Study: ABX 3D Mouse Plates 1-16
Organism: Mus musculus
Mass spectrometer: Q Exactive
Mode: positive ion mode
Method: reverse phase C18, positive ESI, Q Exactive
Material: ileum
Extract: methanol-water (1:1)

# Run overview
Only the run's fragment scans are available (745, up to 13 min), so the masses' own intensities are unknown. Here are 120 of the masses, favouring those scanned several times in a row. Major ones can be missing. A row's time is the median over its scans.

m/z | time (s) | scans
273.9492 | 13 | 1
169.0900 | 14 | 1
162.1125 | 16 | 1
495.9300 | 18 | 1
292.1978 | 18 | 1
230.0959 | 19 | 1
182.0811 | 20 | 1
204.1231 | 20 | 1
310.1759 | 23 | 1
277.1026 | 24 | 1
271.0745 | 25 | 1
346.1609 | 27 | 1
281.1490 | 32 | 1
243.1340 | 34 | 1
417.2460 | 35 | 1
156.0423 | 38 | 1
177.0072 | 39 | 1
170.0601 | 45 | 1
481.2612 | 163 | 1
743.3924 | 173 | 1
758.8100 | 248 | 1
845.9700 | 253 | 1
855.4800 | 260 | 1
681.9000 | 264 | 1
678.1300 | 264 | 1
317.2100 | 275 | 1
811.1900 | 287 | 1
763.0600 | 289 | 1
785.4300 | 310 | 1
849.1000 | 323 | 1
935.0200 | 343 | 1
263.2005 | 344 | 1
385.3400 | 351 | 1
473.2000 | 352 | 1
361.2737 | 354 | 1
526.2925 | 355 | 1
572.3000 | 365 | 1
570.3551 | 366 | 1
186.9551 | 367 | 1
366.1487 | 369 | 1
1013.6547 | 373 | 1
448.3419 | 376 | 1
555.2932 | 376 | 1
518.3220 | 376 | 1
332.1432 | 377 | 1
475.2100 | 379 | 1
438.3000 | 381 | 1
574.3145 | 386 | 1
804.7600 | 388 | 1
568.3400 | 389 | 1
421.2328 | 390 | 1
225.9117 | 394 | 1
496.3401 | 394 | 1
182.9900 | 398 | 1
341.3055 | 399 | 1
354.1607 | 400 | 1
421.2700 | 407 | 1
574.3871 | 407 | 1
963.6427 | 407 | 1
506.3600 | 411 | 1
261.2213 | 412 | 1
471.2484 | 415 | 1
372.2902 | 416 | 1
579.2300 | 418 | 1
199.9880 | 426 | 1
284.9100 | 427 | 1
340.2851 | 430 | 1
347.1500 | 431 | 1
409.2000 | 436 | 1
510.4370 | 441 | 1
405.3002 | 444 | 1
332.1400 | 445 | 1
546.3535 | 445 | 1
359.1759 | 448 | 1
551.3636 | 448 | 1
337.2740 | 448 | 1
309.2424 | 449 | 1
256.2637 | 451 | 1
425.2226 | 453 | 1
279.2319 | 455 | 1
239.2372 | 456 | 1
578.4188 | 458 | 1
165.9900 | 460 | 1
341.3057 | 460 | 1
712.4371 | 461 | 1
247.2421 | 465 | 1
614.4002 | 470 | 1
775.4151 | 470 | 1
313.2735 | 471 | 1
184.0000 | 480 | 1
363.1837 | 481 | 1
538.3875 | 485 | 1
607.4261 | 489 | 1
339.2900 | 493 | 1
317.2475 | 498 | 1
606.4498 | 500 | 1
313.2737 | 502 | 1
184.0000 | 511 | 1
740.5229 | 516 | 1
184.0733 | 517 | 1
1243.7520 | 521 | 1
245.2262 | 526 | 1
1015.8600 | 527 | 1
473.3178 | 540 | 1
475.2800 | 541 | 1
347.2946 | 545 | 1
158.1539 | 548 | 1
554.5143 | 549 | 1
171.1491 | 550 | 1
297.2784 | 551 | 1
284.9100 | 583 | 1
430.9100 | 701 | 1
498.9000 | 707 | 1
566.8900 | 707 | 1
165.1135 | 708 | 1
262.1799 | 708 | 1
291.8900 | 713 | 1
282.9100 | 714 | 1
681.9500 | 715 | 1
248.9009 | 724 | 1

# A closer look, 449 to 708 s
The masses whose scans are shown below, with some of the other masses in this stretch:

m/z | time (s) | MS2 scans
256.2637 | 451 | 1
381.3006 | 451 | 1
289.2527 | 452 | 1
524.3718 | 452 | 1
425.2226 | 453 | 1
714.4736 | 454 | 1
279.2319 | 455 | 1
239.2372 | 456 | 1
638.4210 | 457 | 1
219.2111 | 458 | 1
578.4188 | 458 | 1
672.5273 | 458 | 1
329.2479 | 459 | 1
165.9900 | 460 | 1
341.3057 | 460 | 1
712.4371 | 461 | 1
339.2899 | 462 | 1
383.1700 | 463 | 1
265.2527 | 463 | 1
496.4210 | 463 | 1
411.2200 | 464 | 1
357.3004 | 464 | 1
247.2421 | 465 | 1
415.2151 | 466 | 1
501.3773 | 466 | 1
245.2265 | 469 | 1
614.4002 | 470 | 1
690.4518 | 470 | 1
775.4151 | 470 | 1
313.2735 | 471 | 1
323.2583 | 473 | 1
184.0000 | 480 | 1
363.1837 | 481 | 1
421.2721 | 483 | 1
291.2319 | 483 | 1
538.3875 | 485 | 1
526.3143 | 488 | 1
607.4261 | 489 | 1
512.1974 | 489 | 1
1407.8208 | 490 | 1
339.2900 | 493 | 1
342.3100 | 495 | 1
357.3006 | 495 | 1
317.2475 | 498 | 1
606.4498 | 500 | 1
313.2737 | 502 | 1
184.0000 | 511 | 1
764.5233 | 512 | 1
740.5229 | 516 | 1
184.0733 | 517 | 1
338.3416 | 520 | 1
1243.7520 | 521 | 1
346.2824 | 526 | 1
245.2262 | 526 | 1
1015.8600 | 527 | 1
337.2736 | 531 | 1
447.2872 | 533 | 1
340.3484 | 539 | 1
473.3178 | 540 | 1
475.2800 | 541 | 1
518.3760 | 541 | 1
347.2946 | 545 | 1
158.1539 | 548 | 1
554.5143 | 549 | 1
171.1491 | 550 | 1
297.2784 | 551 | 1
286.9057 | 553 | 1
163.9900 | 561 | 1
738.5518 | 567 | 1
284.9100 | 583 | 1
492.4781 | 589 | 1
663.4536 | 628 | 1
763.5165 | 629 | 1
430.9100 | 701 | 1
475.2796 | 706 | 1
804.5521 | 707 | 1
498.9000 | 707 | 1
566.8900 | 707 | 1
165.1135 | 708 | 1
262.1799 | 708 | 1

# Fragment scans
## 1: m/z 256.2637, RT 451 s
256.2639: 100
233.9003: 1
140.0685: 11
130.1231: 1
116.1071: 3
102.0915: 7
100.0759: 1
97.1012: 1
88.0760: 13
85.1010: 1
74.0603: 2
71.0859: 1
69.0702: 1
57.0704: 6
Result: Palmitamide, CCCCCCCCCCCCCCCC(N)=O or a close isomer (C16H33NO, [M+H]+).
Peak assignments: 256.2639 C16H34NO+ (precursor); 130.1231 C7H16NO+; 116.1071 C6H14NO+; 102.0915 C5H12NO+; 100.0759 C5H10NO+; 97.1012 C7H13+; 88.0760 C4H10NO+; 85.1010 C6H13+; 74.0603 C3H8NO+; 71.0859 C5H11+; 69.0702 C5H9+; 57.0704 C4H9+

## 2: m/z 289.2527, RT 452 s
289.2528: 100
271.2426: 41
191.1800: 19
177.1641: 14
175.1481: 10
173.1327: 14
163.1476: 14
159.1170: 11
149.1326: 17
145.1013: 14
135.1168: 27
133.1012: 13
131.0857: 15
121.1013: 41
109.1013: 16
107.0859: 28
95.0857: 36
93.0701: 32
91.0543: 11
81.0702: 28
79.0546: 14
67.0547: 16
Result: Composition C20H33O+; not identified further.
Peak assignments: 289.2528 C20H33O+ (precursor); 271.2426 C20H31+ (H2O lost); 191.1800 C14H23+ (C6H10O lost); 177.1641 C13H21+; 175.1481 C13H19+; 173.1327 C13H17+; 163.1476 C12H19+; 159.1170 C12H15+; 149.1326 C11H17+; 145.1013 C11H13+; 135.1168 C10H15+; 133.1012 C10H13+; 131.0857 C10H11+; 121.1013 C9H13+; 109.1013 C8H13+; 107.0859 C8H11+; 95.0857 C7H11+; 93.0701 C7H9+; 91.0543 C7H7+; 81.0702 C6H9+; 79.0546 C6H7+; 67.0547 C5H7+

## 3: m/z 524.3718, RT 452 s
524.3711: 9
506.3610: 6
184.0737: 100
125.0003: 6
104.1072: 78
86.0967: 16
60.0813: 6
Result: Fragments are those of a lysophosphatidylcholine. Mass fits LPC 18:0, C26H54NO7P, as [M+H]+. Branching and the place of the chain on the backbone are not determined.
Peak assignments: 524.3711 C26H55NO7P+ (precursor); 506.3610 C26H53NO6P+ (H2O lost); 184.0737 C5H15NO4P+; 125.0003 C2H6O4P+; 104.1072 C5H14NO+; 86.0967 C5H12N+; 60.0813 C3H10N+

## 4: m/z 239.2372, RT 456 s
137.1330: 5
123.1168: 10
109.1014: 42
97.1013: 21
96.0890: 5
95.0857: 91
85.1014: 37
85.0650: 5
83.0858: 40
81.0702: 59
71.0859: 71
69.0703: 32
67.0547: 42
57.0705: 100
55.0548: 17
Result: Composition C16H31O+; not identified further.
Peak assignments: 137.1330 C10H17+; 123.1168 C9H15+; 109.1014 C8H13+; 97.1013 C7H13+; 95.0857 C7H11+; 85.1014 C6H13+; 85.0650 C5H9O+; 83.0858 C6H11+; 81.0702 C6H9+; 71.0859 C5H11+; 69.0703 C5H9+; 67.0547 C5H7+; 57.0705 C4H9+; 55.0548 C4H7+

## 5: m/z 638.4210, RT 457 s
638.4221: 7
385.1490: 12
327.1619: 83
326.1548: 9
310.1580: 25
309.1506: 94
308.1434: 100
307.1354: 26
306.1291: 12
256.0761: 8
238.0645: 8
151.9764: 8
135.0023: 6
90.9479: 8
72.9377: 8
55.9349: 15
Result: Candidate ion formulas, none certain: C42H56NO4+, score 0.47.

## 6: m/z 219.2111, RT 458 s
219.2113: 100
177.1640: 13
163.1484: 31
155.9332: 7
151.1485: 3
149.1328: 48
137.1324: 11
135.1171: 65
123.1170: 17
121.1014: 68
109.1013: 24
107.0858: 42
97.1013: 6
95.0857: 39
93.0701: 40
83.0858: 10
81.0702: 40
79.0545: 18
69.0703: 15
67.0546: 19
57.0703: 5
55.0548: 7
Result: Composition C16H27+; not identified further.
Peak assignments: 219.2113 C16H27+ (precursor); 177.1640 C13H21+ (C3H6 lost); 163.1484 C12H19+ (C4H8 lost); 151.1485 C11H19+ (C5H8 lost); 149.1328 C11H17+ (C5H10 lost); 137.1324 C10H17+ (C6H10 lost); 135.1171 C10H15+ (C6H12 lost); 123.1170 C9H15+ (C7H12 lost); 121.1014 C9H13+ (C7H14 lost); 109.1013 C8H13+; 107.0858 C8H11+; 97.1013 C7H13+; 95.0857 C7H11+; 93.0701 C7H9+; 83.0858 C6H11+; 81.0702 C6H9+; 79.0545 C6H7+; 69.0703 C5H9+; 67.0546 C5H7+; 57.0703 C4H9+; 55.0548 C4H7+

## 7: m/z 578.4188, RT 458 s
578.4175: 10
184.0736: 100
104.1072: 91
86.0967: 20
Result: Fragments are those of a lysophosphatidylcholine. Mass fits LPC 22:1, C30H60NO7P, as [M+H]+.
Peak assignments: 578.4175 C30H61NO7P+ (precursor); 184.0736 C5H15NO4P+; 104.1072 C5H14NO+; 86.0967 C5H12N+

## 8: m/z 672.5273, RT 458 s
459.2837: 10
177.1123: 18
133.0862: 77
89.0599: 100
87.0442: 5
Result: Likely formula C34H70O11 ([M+NH4]+, ion C34H74NO11+).
Peak assignments: 177.1123 C8H17O4+; 133.0862 C6H13O3+; 89.0599 C4H9O2+; 87.0442 C4H7O2+
Ranked candidates for C34H70O11 [M+NH4]+: CCCCCCCCCCCCCCOCCOCCOCCOCCOCCOCCOCCOCCOCCOCCO 0.28; CCCCCCCCCCCCC(C)OCCOCCOCCOCCOCCOCCOCCOCCOCCOCCO (in silico) 0.05; other 0.67

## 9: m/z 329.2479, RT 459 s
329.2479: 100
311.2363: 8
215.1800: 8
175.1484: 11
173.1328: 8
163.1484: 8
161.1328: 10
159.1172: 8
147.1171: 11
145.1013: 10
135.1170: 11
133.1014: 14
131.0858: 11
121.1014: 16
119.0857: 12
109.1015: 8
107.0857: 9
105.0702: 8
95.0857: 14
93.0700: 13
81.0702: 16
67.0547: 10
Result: Composition C22H33O2+; not identified further.
Peak assignments: 329.2479 C22H33O2+ (precursor); 311.2363 C22H31O+ (H2O lost); 215.1800 C16H23+; 175.1484 C13H19+; 173.1328 C13H17+; 163.1484 C12H19+; 161.1328 C12H17+; 159.1172 C12H15+; 147.1171 C11H15+; 145.1013 C11H13+; 135.1170 C10H15+; 133.1014 C10H13+; 131.0858 C10H11+; 121.1014 C9H13+; 119.0857 C9H11+; 109.1015 C8H13+; 107.0857 C8H11+; 105.0702 C8H9+; 95.0857 C7H11+; 93.0700 C7H9+; 81.0702 C6H9+; 67.0547 C5H7+

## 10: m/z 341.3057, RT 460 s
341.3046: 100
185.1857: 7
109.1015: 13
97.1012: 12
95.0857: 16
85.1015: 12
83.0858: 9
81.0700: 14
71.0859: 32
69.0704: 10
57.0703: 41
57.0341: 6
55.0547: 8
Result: Composition C21H41O3+; not identified further. Likely class: Glycerolipids.
Peak assignments: 341.3046 C21H41O3+ (precursor); 109.1015 C8H13+; 97.1012 C7H13+; 95.0857 C7H11+; 85.1015 C6H13+; 83.0858 C6H11+; 81.0700 C6H9+; 71.0859 C5H11+; 69.0704 C5H9+; 57.0703 C4H9+; 57.0341 C3H5O+; 55.0547 C4H7+

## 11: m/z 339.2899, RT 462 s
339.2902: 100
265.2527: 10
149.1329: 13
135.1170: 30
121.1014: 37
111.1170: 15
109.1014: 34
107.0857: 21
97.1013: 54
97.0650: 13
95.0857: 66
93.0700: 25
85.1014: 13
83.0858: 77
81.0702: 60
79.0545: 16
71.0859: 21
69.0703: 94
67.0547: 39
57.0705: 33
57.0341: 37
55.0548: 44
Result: Composition C21H39O3+; not identified further.
Peak assignments: 339.2902 C21H39O3+ (precursor); 265.2527 C18H33O+ (C3H6O2 lost); 149.1329 C11H17+; 135.1170 C10H15+; 121.1014 C9H13+; 111.1170 C8H15+; 109.1014 C8H13+; 107.0857 C8H11+; 97.1013 C7H13+; 97.0650 C6H9O+; 95.0857 C7H11+; 93.0700 C7H9+; 85.1014 C6H13+; 83.0858 C6H11+; 81.0702 C6H9+; 79.0545 C6H7+; 71.0859 C5H11+; 69.0703 C5H9+; 67.0547 C5H7+; 57.0705 C4H9+; 57.0341 C3H5O+; 55.0548 C4H7+

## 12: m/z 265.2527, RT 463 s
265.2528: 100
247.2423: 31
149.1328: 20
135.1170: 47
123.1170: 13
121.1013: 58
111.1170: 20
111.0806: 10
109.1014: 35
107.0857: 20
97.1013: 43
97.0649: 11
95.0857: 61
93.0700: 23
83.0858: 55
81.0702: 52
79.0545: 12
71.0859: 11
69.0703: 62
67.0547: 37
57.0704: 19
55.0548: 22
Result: Composition C18H33O+; not identified further. Likely class: Fatty Acyls.
Peak assignments: 265.2528 C18H33O+ (precursor); 247.2423 C18H31+ (H2O lost); 149.1328 C11H17+; 135.1170 C10H15+; 123.1170 C9H15+; 121.1013 C9H13+; 111.1170 C8H15+; 111.0806 C7H11O+; 109.1014 C8H13+; 107.0857 C8H11+; 97.1013 C7H13+; 97.0649 C6H9O+; 95.0857 C7H11+; 93.0700 C7H9+; 83.0858 C6H11+; 81.0702 C6H9+; 79.0545 C6H7+; 71.0859 C5H11+; 69.0703 C5H9+; 67.0547 C5H7+; 57.0704 C4H9+; 55.0548 C4H7+

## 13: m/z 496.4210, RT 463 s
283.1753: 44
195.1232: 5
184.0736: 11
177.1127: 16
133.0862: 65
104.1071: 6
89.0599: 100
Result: Likely formula C26H54O7 ([M+NH4]+, ion C26H58NO7+).
Peak assignments: 283.1753 C12H27O7+; 195.1232 C8H19O5+

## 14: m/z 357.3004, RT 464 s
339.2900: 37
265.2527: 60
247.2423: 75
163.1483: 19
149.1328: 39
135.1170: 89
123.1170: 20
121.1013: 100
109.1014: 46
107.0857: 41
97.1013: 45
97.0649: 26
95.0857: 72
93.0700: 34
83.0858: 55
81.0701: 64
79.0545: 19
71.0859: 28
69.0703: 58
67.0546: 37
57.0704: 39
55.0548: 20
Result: Tentatively the lipid MG 18:1 (C21H40O4, [M+H]+).
Peak assignments: 339.2900 C21H39O3+ (H2O lost); 265.2527 C18H33O+ (C3H8O3 lost); 247.2423 C18H31+; 163.1483 C12H19+; 149.1328 C11H17+; 135.1170 C10H15+; 123.1170 C9H15+; 121.1013 C9H13+; 109.1014 C8H13+; 107.0857 C8H11+; 97.1013 C7H13+; 97.0649 C6H9O+; 95.0857 C7H11+; 93.0700 C7H9+; 83.0858 C6H11+; 81.0701 C6H9+; 79.0545 C6H7+; 71.0859 C5H11+; 69.0703 C5H9+; 67.0546 C5H7+; 57.0704 C4H9+; 55.0548 C4H7+

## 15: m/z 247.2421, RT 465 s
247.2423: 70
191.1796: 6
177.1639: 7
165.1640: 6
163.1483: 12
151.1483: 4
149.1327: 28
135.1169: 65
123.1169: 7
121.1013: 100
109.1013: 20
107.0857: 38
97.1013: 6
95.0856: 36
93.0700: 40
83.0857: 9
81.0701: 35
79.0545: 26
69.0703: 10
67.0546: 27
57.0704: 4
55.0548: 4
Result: Composition C18H31+; not identified further.
Peak assignments: 247.2423 C18H31+ (precursor); 191.1796 C14H23+ (C4H8 lost); 177.1639 C13H21+ (C5H10 lost); 165.1640 C12H21+ (C6H10 lost); 163.1483 C12H19+ (C6H12 lost); 151.1483 C11H19+ (C7H12 lost); 149.1327 C11H17+ (C7H14 lost); 135.1169 C10H15+; 123.1169 C9H15+; 121.1013 C9H13+; 109.1013 C8H13+; 107.0857 C8H11+; 97.1013 C7H13+; 95.0856 C7H11+; 93.0700 C7H9+; 83.0857 C6H11+; 81.0701 C6H9+; 79.0545 C6H7+; 69.0703 C5H9+; 67.0546 C5H7+; 57.0704 C4H9+; 55.0548 C4H7+

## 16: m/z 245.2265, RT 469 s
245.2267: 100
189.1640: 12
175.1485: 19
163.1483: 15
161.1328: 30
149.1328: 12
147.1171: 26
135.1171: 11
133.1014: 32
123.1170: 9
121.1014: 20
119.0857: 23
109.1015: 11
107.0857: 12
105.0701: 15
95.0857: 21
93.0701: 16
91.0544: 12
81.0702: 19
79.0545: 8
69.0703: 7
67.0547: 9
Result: Composition C18H29+; not identified further.
Peak assignments: 245.2267 C18H29+ (precursor); 189.1640 C14H21+ (C4H8 lost); 175.1485 C13H19+ (C5H10 lost); 163.1483 C12H19+ (C6H10 lost); 161.1328 C12H17+ (C6H12 lost); 149.1328 C11H17+ (C7H12 lost); 147.1171 C11H15+ (C7H14 lost); 135.1171 C10H15+; 133.1014 C10H13+; 123.1170 C9H15+; 121.1014 C9H13+; 119.0857 C9H11+; 109.1015 C8H13+; 107.0857 C8H11+; 105.0701 C8H9+; 95.0857 C7H11+; 93.0701 C7H9+; 91.0544 C7H7+; 81.0702 C6H9+; 79.0545 C6H7+; 69.0703 C5H9+; 67.0547 C5H7+

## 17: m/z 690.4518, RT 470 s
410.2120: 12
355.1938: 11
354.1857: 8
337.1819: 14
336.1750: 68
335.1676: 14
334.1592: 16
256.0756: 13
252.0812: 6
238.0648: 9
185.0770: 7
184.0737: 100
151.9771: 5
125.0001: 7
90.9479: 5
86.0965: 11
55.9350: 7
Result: Precursor ion composition C39H65NO7P+; no structure assigned.
Peak assignments: 355.1938 C25H25NO+•; 354.1857 C25H24NO+; 336.1750 C25H22N+; 335.1676 C25H21N+•; 334.1592 C25H20N+; 256.0756 C18H10NO+; 252.0812 C19H10N+; 184.0737 C5H15NO4P+; 125.0001 C2H6O4P+; 86.0965 C5H12N+

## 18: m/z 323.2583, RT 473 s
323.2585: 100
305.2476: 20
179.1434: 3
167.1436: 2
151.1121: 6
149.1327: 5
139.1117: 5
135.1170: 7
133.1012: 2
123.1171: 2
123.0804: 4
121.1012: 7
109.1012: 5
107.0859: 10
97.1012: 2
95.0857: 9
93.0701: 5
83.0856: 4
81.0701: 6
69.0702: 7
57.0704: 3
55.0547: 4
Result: Composition C20H35O3+; not identified further.
Peak assignments: 323.2585 C20H35O3+ (precursor); 305.2476 C20H33O2+ (H2O lost); 179.1434 C12H19O+; 167.1436 C11H19O+; 151.1121 C10H15O+; 149.1327 C11H17+; 139.1117 C9H15O+; 135.1170 C10H15+; 133.1012 C10H13+; 123.1171 C9H15+; 123.0804 C8H11O+; 121.1012 C9H13+; 109.1012 C8H13+; 107.0859 C8H11+; 97.1012 C7H13+; 95.0857 C7H11+; 93.0701 C7H9+; 83.0856 C6H11+; 81.0701 C6H9+; 69.0702 C5H9+; 57.0704 C4H9+; 55.0547 C4H7+

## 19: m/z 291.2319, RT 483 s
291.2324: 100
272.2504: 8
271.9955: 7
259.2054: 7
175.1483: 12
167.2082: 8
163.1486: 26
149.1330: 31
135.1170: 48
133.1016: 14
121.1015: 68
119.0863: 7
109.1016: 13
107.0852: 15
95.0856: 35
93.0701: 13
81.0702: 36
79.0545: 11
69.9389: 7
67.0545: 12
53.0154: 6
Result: Composition C19H31O2+; not identified further.
Peak assignments: 291.2324 C19H31O2+ (precursor); 259.2054 C18H27O+ (CH4O lost); 175.1483 C13H19+; 163.1486 C12H19+; 149.1330 C11H17+; 135.1170 C10H15+; 133.1016 C10H13+; 121.1015 C9H13+; 119.0863 C9H11+; 109.1016 C8H13+; 107.0852 C8H11+; 95.0856 C7H11+; 93.0701 C7H9+; 81.0702 C6H9+; 79.0545 C6H7+; 67.0545 C5H7+

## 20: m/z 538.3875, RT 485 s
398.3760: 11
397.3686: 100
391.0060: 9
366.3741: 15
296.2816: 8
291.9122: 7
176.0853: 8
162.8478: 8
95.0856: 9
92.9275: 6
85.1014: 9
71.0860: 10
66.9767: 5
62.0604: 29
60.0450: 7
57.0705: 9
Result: [M+H]+ of LPE 22:0, C27H56NO7P (rule-based lipid annotation).
Peak assignments: 397.3686 C25H49O3+; 366.3741 C24H48NO+; 95.0856 C7H11+; 85.1014 C6H13+; 71.0860 C5H11+; 62.0604 C2H8NO+; 60.0450 C2H6NO+; 57.0705 C4H9+

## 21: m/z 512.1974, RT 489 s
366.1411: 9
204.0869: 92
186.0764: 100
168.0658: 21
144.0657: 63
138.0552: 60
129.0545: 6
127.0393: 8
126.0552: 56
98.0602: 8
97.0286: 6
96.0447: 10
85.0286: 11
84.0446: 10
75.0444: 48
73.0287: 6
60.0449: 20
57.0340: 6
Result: Composition C20H34NO14+; not identified further. Possibly formed in the source.
Peak assignments: 366.1411 C14H24NO10+; 204.0869 C8H14NO5+; 186.0764 C8H12NO4+; 168.0658 C8H10NO3+; 144.0657 C6H10NO3+; 138.0552 C7H8NO2+; 129.0545 C6H9O3+; 127.0393 C6H7O3+; 126.0552 C6H8NO2+; 98.0602 C5H8NO+; 97.0286 C5H5O2+; 96.0447 C5H6NO+; 85.0286 C4H5O2+; 84.0446 C4H6NO+; 75.0444 C3H7O2+; 73.0287 C3H5O2+; 60.0449 C2H6NO+; 57.0340 C3H5O+

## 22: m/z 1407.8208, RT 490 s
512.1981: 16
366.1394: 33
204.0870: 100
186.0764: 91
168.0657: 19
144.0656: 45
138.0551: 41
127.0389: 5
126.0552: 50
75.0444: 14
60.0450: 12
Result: Likely formula C66H122N2O29 ([M+H]+, ion C66H123N2O29+).
Peak assignments: 512.1981 C20H34NO14+; 366.1394 C14H24NO10+; 204.0870 C8H14NO5+; 186.0764 C8H12NO4+; 168.0657 C8H10NO3+; 144.0656 C6H10NO3+; 138.0551 C7H8NO2+; 127.0389 C6H7O3+; 126.0552 C6H8NO2+; 75.0444 C3H7O2+; 60.0450 C2H6NO+

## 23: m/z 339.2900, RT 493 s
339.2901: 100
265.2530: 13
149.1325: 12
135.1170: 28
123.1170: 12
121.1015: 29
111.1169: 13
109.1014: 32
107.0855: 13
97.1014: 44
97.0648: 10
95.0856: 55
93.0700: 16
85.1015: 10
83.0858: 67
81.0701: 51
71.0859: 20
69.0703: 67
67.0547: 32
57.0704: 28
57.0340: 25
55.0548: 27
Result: Composition C21H39O3+; not identified further.
Peak assignments: 339.2901 C21H39O3+ (precursor); 265.2530 C18H33O+ (C3H6O2 lost); 149.1325 C11H17+; 135.1170 C10H15+; 123.1170 C9H15+; 121.1015 C9H13+; 111.1169 C8H15+; 109.1014 C8H13+; 107.0855 C8H11+; 97.1014 C7H13+; 97.0648 C6H9O+; 95.0856 C7H11+; 93.0700 C7H9+; 85.1015 C6H13+; 83.0858 C6H11+; 81.0701 C6H9+; 71.0859 C5H11+; 69.0703 C5H9+; 67.0547 C5H7+; 57.0704 C4H9+; 57.0340 C3H5O+; 55.0548 C4H7+

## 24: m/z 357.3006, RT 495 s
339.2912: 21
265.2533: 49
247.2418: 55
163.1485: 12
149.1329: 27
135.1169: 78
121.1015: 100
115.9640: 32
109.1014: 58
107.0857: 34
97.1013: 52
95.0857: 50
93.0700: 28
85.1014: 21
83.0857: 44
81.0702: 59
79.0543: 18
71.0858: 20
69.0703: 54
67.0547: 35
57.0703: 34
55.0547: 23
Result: Tentatively the lipid MG 18:1 (C21H40O4, [M+H]+).
Peak assignments: 339.2912 C21H39O3+ (H2O lost); 265.2533 C18H33O+ (C3H8O3 lost); 247.2418 C18H31+; 163.1485 C12H19+; 149.1329 C11H17+; 135.1169 C10H15+; 121.1015 C9H13+; 109.1014 C8H13+; 107.0857 C8H11+; 97.1013 C7H13+; 95.0857 C7H11+; 93.0700 C7H9+; 85.1014 C6H13+; 83.0857 C6H11+; 81.0702 C6H9+; 79.0543 C6H7+; 71.0858 C5H11+; 69.0703 C5H9+; 67.0547 C5H7+; 57.0703 C4H9+; 55.0547 C4H7+

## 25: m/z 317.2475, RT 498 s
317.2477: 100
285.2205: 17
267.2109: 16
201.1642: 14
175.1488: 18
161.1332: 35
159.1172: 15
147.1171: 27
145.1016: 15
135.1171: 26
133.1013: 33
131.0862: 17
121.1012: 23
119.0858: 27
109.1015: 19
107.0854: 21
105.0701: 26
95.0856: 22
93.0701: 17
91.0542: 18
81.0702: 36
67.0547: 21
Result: Composition C21H33O2+; not identified further.
Peak assignments: 317.2477 C21H33O2+ (precursor); 267.2109 C20H27+; 201.1642 C15H21+; 175.1488 C13H19+; 161.1332 C12H17+; 159.1172 C12H15+; 147.1171 C11H15+; 145.1016 C11H13+; 135.1171 C10H15+; 133.1013 C10H13+; 131.0862 C10H11+; 121.1012 C9H13+; 119.0858 C9H11+; 109.1015 C8H13+; 107.0854 C8H11+; 105.0701 C8H9+; 95.0856 C7H11+; 93.0701 C7H9+; 91.0542 C7H7+; 81.0702 C6H9+; 67.0547 C5H7+

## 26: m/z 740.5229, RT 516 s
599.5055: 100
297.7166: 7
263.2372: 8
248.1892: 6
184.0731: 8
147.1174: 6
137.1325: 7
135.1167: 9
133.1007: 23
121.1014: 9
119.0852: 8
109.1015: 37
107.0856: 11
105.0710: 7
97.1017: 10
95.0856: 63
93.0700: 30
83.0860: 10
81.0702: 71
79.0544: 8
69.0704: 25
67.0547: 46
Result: Composition C41H75NO8P+; not identified further.
Peak assignments: 599.5055 C39H67O4+; 263.2372 C18H31O+; 184.0731 C5H15NO4P+; 147.1174 C11H15+; 137.1325 C10H17+; 135.1167 C10H15+; 133.1007 C10H13+; 121.1014 C9H13+; 119.0852 C9H11+; 109.1015 C8H13+; 107.0856 C8H11+; 105.0710 C8H9+; 97.1017 C7H13+; 95.0856 C7H11+; 93.0700 C7H9+; 83.0860 C6H11+; 81.0702 C6H9+; 79.0544 C6H7+; 69.0704 C5H9+; 67.0547 C5H7+

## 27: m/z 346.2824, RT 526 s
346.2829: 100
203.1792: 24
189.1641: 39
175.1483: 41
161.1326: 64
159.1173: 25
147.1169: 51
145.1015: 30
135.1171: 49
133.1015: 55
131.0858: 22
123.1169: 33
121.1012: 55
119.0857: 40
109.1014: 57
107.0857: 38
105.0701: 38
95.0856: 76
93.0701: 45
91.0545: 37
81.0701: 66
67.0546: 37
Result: Ion formula probably C23H37O2+. The selected precursor is its M+1 isotope peak.

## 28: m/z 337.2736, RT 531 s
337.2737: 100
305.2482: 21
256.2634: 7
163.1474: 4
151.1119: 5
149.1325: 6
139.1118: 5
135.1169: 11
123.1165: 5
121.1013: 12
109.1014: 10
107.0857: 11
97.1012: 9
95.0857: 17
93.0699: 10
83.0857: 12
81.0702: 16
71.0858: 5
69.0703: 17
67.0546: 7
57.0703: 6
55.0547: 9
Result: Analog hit: FA 18:1;O methyl ester | [M+H-H2O]+ | delta +42.0106 | +C2H2O. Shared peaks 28, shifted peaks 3. Ion formula C21H37O3+. Suggests an acetyl group added. Treat the relationship as a lead only.
Peak assignments: 337.2737 C21H37O3+ (precursor); 305.2482 C20H33O2+ (CH4O lost); 151.1119 C10H15O+; 149.1325 C11H17+; 139.1118 C9H15O+; 135.1169 C10H15+; 123.1165 C9H15+; 121.1013 C9H13+; 109.1014 C8H13+; 107.0857 C8H11+; 97.1012 C7H13+; 95.0857 C7H11+; 93.0699 C7H9+; 83.0857 C6H11+; 81.0702 C6H9+; 71.0858 C5H11+; 69.0703 C5H9+; 67.0546 C5H7+; 57.0703 C4H9+; 55.0547 C4H7+

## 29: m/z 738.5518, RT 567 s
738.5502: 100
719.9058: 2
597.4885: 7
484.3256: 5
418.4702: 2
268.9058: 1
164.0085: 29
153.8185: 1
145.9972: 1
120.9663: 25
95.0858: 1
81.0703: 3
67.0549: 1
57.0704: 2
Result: Tentatively the lipid HexCer 34:1;O3 (C40H77NO9, [M+Na]+). Another ion of the same compound would help confirm this.
Peak assignments: 738.5502 C40H77NNaO9+ (precursor); 484.3256 C24H47NNaO7+; 95.0858 C7H11+; 81.0703 C6H9+; 67.0549 C5H7+; 57.0704 C4H9+

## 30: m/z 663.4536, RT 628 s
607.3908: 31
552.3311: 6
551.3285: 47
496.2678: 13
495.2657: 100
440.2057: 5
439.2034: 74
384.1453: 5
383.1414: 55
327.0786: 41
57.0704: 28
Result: Composition C42H64O4P+; not identified further.
Peak assignments: 607.3908 C38H56O4P+ (C4H8 lost); 551.3285 C34H48O4P+; 495.2657 C30H40O4P+; 439.2034 C26H32O4P+; 383.1414 C22H24O4P+; 327.0786 C18H16O4P+; 57.0704 C4H9+

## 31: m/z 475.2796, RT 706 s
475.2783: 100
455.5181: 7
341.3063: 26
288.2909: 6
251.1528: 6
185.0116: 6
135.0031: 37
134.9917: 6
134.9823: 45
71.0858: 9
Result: Likely formula C22H45O7P ([M+Na]+, ion C22H45NaO7P+). Likely class: Glycerophospholipids.
Peak assignments: 475.2783 C22H45NaO7P+ (precursor); 341.3063 C21H41O3+; 134.9823 CH5NaO4P+; 71.0858 C5H11+
Ranked candidates for C22H45O7P [M+Na]+: CCCCCCCCCCCCCCCCCC(=O)OCC(O)COP(=O)(O)OC 0.46; CCCCCCCCCCCCCCCCCC(=O)OC(CO)COP(=O)(O)OC (in silico) 0.03; other 0.51

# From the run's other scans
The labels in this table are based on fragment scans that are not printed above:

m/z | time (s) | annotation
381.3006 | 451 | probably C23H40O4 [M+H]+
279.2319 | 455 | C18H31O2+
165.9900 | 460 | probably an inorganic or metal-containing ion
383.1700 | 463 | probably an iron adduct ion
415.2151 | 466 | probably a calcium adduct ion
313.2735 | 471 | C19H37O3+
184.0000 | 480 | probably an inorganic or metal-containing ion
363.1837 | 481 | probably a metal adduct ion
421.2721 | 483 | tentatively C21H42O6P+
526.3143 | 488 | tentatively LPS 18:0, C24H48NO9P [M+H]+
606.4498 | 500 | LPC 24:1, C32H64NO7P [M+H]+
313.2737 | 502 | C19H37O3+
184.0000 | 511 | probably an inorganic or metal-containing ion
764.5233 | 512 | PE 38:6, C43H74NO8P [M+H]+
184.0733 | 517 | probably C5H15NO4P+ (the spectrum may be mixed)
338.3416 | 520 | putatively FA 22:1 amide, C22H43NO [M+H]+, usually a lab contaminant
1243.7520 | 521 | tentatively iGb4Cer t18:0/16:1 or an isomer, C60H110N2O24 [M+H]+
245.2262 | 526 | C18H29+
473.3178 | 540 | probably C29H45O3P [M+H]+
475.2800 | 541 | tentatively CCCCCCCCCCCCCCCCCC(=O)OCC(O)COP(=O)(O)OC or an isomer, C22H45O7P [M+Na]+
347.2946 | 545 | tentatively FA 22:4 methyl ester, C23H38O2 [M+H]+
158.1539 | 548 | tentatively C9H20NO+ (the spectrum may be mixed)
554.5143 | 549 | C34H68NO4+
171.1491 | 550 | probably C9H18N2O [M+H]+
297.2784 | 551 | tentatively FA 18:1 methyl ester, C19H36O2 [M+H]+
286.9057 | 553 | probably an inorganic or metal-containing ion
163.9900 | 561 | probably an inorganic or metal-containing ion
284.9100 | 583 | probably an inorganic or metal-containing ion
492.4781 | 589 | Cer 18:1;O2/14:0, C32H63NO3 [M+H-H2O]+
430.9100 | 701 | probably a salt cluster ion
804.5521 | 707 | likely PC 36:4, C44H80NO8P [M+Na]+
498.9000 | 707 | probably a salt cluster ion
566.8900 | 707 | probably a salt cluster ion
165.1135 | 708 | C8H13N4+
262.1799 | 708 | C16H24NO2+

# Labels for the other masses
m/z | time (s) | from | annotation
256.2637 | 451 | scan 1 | Palmitamide or an isomer, C16H33NO [M+H]+, usually a lab contaminant
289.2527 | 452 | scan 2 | C20H33O+
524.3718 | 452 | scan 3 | LPC 18:0, C26H54NO7P [M+H]+
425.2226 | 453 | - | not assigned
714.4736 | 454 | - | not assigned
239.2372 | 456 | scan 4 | C16H31O+
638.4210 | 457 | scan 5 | not assigned
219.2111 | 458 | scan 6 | C16H27+
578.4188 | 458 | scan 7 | LPC 22:1, C30H60NO7P [M+H]+
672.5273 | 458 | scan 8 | probably C34H70O11 [M+NH4]+
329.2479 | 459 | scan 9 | C22H33O2+
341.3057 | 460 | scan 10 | C21H41O3+
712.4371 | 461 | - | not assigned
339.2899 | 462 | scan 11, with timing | probably [M+H-H2O]+ of the molecule that gives 357.3004 (tentatively MG 18:1)
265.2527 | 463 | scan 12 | C18H33O+
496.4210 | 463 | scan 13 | probably C26H54O7 [M+NH4]+
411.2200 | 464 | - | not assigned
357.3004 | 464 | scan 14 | tentatively MG 18:1, C21H40O4 [M+H]+
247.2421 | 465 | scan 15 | C18H31+
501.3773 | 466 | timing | probably [M+Na]+ of the molecule that gives 496.4210 (C26H54O7)
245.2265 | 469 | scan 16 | C18H29+
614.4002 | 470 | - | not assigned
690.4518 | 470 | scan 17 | C39H65NO7P+
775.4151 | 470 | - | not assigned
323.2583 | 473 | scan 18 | C20H35O3+
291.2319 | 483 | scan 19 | C19H31O2+
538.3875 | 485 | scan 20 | LPE 22:0, C27H56NO7P [M+H]+
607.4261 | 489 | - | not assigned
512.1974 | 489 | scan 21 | C20H34NO14+
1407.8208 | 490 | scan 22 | probably C66H122N2O29 [M+H]+
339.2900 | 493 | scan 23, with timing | probably [M+H-H2O]+ of the molecule that gives 357.3006 (tentatively MG 18:1)
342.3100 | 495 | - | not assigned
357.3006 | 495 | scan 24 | tentatively MG 18:1, C21H40O4 [M+H]+
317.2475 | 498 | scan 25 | C21H33O2+
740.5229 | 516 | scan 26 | C41H75NO8P+
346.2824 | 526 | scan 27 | perhaps an isotope peak of C23H37O2+
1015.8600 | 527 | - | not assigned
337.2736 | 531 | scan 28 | C21H37O3+
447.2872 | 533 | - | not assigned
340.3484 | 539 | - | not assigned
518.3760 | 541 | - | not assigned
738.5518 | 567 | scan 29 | tentatively HexCer 34:1;O3, C40H77NO9 [M+Na]+
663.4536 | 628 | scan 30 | C42H64O4P+
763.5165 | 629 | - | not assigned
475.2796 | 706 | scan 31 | probably C22H45O7P [M+Na]+

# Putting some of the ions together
- At 463 s, 2 masses probably come from one molecule, C26H54O7: 496.4210 [M+NH4]+ and 501.3773 [M+Na]+.
- At 464 s, 2 masses probably come from one molecule, tentatively MG 18:1 (C21H40O4): 357.3004 [M+H]+ and 339.2899 [M+H-H2O]+.
- At 495 s, 2 masses probably come from one molecule, tentatively MG 18:1 (C21H40O4): 357.3006 [M+H]+ and 339.2900 [M+H-H2O]+.